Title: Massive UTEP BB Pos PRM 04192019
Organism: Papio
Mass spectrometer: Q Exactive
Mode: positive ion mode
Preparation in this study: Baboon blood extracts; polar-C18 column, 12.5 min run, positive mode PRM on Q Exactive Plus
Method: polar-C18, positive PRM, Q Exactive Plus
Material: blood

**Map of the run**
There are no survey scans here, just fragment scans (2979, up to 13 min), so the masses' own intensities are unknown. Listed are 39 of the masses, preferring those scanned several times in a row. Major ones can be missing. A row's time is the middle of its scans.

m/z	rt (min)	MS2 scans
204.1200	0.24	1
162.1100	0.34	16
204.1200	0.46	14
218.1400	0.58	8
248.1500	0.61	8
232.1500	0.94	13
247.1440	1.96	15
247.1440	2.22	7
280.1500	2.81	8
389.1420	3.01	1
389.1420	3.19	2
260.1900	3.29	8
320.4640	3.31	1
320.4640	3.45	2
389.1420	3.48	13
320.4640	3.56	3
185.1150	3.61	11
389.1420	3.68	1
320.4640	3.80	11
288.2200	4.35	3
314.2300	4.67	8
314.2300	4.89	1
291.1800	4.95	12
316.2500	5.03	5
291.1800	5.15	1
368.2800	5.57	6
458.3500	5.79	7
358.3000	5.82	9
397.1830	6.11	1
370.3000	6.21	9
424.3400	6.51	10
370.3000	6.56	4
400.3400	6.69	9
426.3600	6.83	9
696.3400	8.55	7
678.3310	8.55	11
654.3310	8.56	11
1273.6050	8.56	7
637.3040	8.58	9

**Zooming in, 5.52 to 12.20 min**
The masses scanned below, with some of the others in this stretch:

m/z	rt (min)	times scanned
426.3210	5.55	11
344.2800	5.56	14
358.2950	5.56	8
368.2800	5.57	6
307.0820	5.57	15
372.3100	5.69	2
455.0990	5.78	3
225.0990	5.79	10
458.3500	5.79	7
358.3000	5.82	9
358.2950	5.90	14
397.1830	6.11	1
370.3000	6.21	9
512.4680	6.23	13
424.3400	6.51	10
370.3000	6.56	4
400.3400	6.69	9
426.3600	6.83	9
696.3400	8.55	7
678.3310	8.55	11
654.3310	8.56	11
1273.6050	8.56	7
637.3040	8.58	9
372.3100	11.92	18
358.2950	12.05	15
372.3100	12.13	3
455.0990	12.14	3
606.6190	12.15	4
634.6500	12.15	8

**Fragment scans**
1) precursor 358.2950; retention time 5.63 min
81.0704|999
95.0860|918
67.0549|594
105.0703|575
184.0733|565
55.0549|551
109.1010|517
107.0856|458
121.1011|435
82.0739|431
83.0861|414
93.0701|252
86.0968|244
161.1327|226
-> Tentative formulas, best first: C20H40NO4+ 0.67. Assuming C20H40NO4+: fragment formulas: 161.1327 C12H17+, 121.1011 C9H13+, 109.1010 C8H13+, 107.0856 C8H11+, 105.0703 C8H9+, 95.0860 C7H11+, 93.0701 C7H9+, 86.0968 C5H12N+, 83.0861 C6H11+, 81.0704 C6H9+, 67.0549 C5H7+, 55.0549 C4H7+. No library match.

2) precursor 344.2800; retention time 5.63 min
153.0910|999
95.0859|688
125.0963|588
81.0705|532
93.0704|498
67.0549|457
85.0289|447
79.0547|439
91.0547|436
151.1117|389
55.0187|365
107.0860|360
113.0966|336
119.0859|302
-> Best ion formula, uncertain: C19H38NO4+.
Peaks:
  153.0910 C9H13O2+
  151.1117 C10H15O+
  125.0963 C8H13O+
  119.0859 C9H11+
  113.0966 C7H13O+
  107.0860 C8H11+
  95.0859 C7H11+
  93.0704 C7H9+
  91.0547 C7H7+
  85.0289 C4H5O2+
  81.0705 C6H9+
  79.0547 C6H7+
  67.0549 C5H7+
  55.0187 C3H3O+

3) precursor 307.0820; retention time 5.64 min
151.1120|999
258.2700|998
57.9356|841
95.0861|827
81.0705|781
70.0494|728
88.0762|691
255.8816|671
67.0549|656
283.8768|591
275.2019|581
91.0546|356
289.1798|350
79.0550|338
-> Best ion formula, uncertain: C16H11N4O3+. This spectrum alone may not be enough to confirm it.

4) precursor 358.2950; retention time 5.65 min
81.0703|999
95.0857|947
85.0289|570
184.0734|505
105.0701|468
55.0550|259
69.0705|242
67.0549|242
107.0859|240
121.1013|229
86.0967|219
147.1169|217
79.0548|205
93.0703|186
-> Tentative formulas, best first: C20H40NO4+ 0.68. Assuming C20H40NO4+: fragments: 147.1169 C11H15+, 121.1013 C9H13+, 107.0859 C8H11+, 105.0701 C8H9+, 95.0857 C7H11+, 93.0703 C7H9+, 86.0967 C5H12N+, 85.0289 C4H5O2+, 81.0703 C6H9+, 79.0548 C6H7+, 69.0705 C5H9+, 67.0549 C5H7+, 55.0550 C4H7+. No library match.

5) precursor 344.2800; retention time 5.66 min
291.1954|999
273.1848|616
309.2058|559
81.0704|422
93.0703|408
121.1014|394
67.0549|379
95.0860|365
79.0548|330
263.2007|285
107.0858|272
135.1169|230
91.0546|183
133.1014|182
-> Ion formula C19H38NO4+; adduct and structure open. This scan alone may not settle the call.
Peaks:
  263.2007 C17H27O2+
  135.1169 C10H15+
  133.1014 C10H13+
  121.1014 C9H13+
  107.0858 C8H11+
  95.0860 C7H11+
  93.0703 C7H9+
  91.0546 C7H7+
  81.0704 C6H9+
  79.0548 C6H7+
  67.0549 C5H7+

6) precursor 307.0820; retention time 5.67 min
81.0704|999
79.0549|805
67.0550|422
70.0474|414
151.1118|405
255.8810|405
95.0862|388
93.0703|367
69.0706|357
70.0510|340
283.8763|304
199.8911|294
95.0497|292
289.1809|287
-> Best ion formula, uncertain: C16H11N4O3+. This spectrum alone may not be enough to confirm it.

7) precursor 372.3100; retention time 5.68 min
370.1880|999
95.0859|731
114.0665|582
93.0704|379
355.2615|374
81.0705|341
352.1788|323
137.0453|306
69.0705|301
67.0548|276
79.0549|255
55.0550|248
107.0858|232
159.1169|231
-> Ion formula C21H42NO4+; adduct and structure open. This scan alone may not settle the call.
Peaks:
  159.1169 C12H15+
  107.0858 C8H11+
  95.0859 C7H11+
  93.0704 C7H9+
  81.0705 C6H9+
  79.0549 C6H7+
  69.0705 C5H9+
  67.0548 C5H7+
  55.0550 C4H7+

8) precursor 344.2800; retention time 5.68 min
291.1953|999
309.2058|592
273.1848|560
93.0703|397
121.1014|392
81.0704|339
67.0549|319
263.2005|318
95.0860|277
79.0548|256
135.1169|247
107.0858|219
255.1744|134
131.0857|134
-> Ion formula C19H38NO4+; adduct and structure open. This scan alone may not settle the call.
Peaks:
  263.2005 C17H27O2+
  135.1169 C10H15+
  131.0857 C10H11+
  121.1014 C9H13+
  107.0858 C8H11+
  95.0860 C7H11+
  93.0703 C7H9+
  81.0704 C6H9+
  79.0548 C6H7+
  67.0549 C5H7+

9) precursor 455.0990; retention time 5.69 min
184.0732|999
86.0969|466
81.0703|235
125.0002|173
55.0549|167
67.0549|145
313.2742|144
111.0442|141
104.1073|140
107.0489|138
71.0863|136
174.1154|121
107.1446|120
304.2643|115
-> By mass alone: 104.1073 C5H14NO+, 86.0969 C5H12N+, 81.0703 C6H9+, 71.0863 C5H11+, 67.0549 C5H7+, 55.0549 C4H7+. No formula scored well. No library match.

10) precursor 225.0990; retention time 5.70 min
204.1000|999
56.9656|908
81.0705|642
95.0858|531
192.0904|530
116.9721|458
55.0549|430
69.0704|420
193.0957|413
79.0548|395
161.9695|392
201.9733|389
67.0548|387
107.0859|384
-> By mass alone: 107.0859 C8H11+, 95.0858 C7H11+, 81.0705 C6H9+, 79.0548 C6H7+, 69.0704 C5H9+, 67.0548 C5H7+, 55.0549 C4H7+. No formula scored well. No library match.

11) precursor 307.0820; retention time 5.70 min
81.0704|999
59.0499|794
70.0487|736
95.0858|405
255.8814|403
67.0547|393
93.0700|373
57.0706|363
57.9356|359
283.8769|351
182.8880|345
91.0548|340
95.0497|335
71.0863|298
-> Best ion formula, uncertain: C16H11N4O3+. This spectrum alone may not be enough to confirm it.

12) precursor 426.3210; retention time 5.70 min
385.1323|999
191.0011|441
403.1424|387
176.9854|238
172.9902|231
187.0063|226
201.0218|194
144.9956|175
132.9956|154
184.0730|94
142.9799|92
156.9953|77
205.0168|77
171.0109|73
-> Ion formula C24H44NO5+; adduct and structure open. This scan alone may not settle the call. Much of the strong signal is not assigned to this ion.

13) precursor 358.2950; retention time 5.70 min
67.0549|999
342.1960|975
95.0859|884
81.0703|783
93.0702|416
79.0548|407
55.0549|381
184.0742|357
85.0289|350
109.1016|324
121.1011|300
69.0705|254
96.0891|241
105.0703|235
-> By mass alone: 109.1016 C8H13+, 105.0703 C8H9+, 95.0859 C7H11+, 93.0702 C7H9+, 85.0289 C4H5O2+, 81.0703 C6H9+, 79.0548 C6H7+, 69.0705 C5H9+, 67.0549 C5H7+, 55.0549 C4H7+. No formula scored well. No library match.

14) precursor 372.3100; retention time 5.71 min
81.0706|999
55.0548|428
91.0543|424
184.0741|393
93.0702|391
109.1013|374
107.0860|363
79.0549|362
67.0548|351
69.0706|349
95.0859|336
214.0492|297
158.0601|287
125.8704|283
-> By mass alone: 109.1013 C8H13+, 107.0860 C8H11+, 95.0859 C7H11+, 93.0702 C7H9+, 91.0543 C7H7+, 81.0706 C6H9+, 79.0549 C6H7+, 69.0706 C5H9+, 67.0548 C5H7+, 55.0548 C4H7+. Commonly read as 91.0543 (benzyl or tropylium), though other structures fit. Tentative formulas, best first: C21H42NO4+ 0.48. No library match.

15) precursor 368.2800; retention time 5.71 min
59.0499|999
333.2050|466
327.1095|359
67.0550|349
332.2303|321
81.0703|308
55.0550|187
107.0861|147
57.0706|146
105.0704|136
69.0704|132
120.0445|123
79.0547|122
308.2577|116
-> Best ion formula, uncertain: C21H38NO4+.
Peaks:
  308.2577 C19H34NO2+ (C2H4O2 lost)
  120.0445 C7H6NO+
  107.0861 C8H11+
  105.0704 C8H9+
  81.0703 C6H9+
  79.0547 C6H7+
  69.0704 C5H9+
  67.0550 C5H7+
  59.0499 C3H7O+
  57.0706 C4H9+
  55.0550 C4H7+

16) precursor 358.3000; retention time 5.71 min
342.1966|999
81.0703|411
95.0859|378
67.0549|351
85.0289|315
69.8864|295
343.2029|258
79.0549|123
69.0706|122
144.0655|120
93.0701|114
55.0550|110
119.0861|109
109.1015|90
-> By mass alone: 119.0861 C9H11+, 109.1015 C8H13+, 95.0859 C7H11+, 93.0701 C7H9+, 85.0289 C4H5O2+, 81.0703 C6H9+, 79.0549 C6H7+, 69.0706 C5H9+, 67.0549 C5H7+, 55.0550 C4H7+. No formula scored well. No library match.

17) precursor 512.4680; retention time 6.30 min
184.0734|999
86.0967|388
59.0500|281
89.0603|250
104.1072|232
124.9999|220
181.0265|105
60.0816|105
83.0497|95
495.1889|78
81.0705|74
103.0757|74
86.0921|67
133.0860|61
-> By mass alone: 104.1072 C5H14NO+, 89.0603 C4H9O2+, 86.0967 C5H12N+, 81.0705 C6H9+, 60.0816 C3H10N+, 59.0500 C3H7O+. Commonly read as 104.1072 (choline), 89.0603 (polyethylene glycol unit), though other structures fit. No formula scored well. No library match.

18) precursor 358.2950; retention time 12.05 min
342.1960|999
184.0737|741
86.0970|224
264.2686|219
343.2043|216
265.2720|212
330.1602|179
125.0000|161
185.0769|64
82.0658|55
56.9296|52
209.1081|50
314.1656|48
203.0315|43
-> By mass alone: 86.0970 C5H12N+, 82.0658 C5H8N+. No formula scored well. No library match.

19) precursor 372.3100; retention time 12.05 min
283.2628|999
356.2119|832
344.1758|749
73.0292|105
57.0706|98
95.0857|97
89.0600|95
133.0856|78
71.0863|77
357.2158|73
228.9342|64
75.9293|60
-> Best ion formula, uncertain: C21H42NO4+. This scan alone may not settle the call.

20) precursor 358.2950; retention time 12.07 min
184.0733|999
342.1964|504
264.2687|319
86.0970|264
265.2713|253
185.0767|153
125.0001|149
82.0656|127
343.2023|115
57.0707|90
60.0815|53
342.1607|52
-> By mass alone: 86.0970 C5H12N+, 82.0656 C5H8N+, 60.0815 C3H10N+, 57.0707 C4H9+. No formula scored well. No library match.

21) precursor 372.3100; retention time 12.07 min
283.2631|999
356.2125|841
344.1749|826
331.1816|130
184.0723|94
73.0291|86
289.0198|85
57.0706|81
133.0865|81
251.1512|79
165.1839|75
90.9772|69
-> Best ion formula, uncertain: C21H42NO4+. This scan alone may not settle the call.

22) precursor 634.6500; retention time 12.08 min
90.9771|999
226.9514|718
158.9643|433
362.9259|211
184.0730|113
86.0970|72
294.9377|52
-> Likely inorganic or metal-containing ion.

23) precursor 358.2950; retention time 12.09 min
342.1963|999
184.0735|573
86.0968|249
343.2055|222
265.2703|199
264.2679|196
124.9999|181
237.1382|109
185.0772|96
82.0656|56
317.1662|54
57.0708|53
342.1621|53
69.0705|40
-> By mass alone: 86.0968 C5H12N+, 82.0656 C5H8N+, 57.0708 C4H9+. No formula scored well. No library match.

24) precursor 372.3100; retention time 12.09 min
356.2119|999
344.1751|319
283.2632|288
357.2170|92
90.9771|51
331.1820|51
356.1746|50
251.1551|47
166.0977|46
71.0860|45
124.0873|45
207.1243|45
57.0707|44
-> Best ion formula, uncertain: C21H42NO4+. This scan alone may not settle the call.

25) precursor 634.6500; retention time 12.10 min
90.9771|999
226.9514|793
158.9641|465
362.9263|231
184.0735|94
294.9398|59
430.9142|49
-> Likely inorganic or metal-containing ion.

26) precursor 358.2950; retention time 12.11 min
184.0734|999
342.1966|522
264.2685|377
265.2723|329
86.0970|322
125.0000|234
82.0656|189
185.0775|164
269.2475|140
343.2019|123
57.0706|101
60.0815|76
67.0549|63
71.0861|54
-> By mass alone: 86.0970 C5H12N+, 82.0656 C5H8N+, 71.0861 C5H11+, 67.0549 C5H7+, 60.0815 C3H10N+, 57.0706 C4H9+. No formula scored well. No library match.

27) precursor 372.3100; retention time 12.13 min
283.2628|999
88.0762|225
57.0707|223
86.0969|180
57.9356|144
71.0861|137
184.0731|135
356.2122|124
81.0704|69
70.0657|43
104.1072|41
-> Best ion formula, uncertain: C21H42NO4+. This scan alone may not settle the call.
Peaks:
  283.2628 C18H35O2+ (C3H7NO2 lost)
  104.1072 C5H14NO+
  88.0762 C4H10NO+
  86.0969 C5H12N+
  81.0704 C6H9+
  71.0861 C5H11+
  70.0657 C4H8N+
  57.0707 C4H9+

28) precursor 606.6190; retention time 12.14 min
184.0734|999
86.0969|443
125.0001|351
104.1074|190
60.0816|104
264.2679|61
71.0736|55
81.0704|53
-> By mass alone: 104.1074 C5H14NO+, 86.0969 C5H12N+, 81.0704 C6H9+, 60.0816 C3H10N+. Commonly read as 104.1074 (choline), though other structures fit. No formula scored well. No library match.

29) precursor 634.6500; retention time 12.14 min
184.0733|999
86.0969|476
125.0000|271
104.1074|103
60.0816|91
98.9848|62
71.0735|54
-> Likely inorganic or metal-containing ion. This scan alone may not settle the call.

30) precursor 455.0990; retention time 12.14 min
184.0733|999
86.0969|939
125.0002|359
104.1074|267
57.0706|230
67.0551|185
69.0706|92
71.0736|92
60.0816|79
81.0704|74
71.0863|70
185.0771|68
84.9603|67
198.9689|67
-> Likely inorganic or metal-containing ion. This scan alone may not settle the call.

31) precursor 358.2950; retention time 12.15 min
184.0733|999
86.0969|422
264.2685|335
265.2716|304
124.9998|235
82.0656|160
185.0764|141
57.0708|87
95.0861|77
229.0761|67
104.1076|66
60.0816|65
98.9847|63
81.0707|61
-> By mass alone: 104.1076 C5H14NO+, 95.0861 C7H11+, 86.0969 C5H12N+, 82.0656 C5H8N+, 81.0707 C6H9+, 60.0816 C3H10N+, 57.0708 C4H9+. No formula scored well. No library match.

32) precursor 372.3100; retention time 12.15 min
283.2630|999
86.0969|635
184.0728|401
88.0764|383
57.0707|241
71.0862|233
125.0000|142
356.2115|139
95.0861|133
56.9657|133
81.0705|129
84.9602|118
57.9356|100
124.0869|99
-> By mass alone: 95.0861 C7H11+, 88.0764 C4H10NO+, 86.0969 C5H12N+, 81.0705 C6H9+, 71.0862 C5H11+, 57.0707 C4H9+. No formula scored well. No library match.

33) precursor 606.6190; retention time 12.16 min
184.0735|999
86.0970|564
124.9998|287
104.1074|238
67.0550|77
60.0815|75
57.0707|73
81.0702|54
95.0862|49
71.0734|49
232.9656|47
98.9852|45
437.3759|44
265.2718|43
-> By mass alone: 104.1074 C5H14NO+, 86.0970 C5H12N+, 81.0702 C6H9+, 67.0550 C5H7+, 60.0815 C3H10N+, 57.0707 C4H9+. Commonly read as 104.1074 (choline), though other structures fit. No formula scored well. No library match.

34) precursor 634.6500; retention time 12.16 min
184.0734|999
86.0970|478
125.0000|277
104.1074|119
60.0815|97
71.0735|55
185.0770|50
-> Likely inorganic or metal-containing ion. This scan alone may not settle the call.

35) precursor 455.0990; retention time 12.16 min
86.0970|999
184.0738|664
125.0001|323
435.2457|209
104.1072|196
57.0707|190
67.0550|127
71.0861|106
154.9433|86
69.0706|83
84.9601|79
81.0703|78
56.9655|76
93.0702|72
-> Likely inorganic or metal-containing ion. This scan alone may not settle the call.

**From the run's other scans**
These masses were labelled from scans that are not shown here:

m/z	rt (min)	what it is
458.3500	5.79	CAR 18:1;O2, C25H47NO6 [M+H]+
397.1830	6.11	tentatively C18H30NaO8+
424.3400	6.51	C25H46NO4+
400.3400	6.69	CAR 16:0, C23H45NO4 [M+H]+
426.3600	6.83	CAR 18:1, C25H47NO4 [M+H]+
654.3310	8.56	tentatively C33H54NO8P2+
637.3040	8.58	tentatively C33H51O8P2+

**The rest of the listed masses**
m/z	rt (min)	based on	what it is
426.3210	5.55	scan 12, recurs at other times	probably C24H44NO5+ (the spectrum may be mixed) (perhaps background, or a peak's tail)
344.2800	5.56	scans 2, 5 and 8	tentatively C19H38NO4+
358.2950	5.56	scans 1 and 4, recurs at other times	not assigned (perhaps background, or a peak's tail)
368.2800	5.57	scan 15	tentatively C21H38NO4+
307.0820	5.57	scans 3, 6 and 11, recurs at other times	tentatively C16H11N4O3+ (perhaps background, or a peak's tail)
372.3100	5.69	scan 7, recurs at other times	probably C21H42NO4+ (perhaps background, or a peak's tail)
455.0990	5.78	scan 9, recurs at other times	not assigned (perhaps background, or a peak's tail)
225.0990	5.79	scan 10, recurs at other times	not assigned (perhaps background, or a peak's tail)
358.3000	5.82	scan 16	not assigned
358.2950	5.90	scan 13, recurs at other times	not assigned (perhaps background, or a peak's tail)
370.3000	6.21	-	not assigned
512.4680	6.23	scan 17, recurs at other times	not assigned (perhaps background, or a peak's tail)
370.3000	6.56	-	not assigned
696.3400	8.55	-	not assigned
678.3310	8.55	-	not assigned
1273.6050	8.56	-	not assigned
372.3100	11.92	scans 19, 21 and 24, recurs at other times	tentatively C21H42NO4+ (perhaps background, or a peak's tail)
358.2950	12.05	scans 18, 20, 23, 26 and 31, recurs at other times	not assigned (perhaps background, or a peak's tail)
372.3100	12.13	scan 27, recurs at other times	tentatively C21H42NO4+ (perhaps background, or a peak's tail)
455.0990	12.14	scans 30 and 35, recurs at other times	probably an inorganic or metal-containing ion (perhaps background, or a peak's tail)
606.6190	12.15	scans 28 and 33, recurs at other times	not assigned (perhaps background, or a peak's tail)
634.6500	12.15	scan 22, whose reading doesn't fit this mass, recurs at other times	not assigned (perhaps background, or a peak's tail)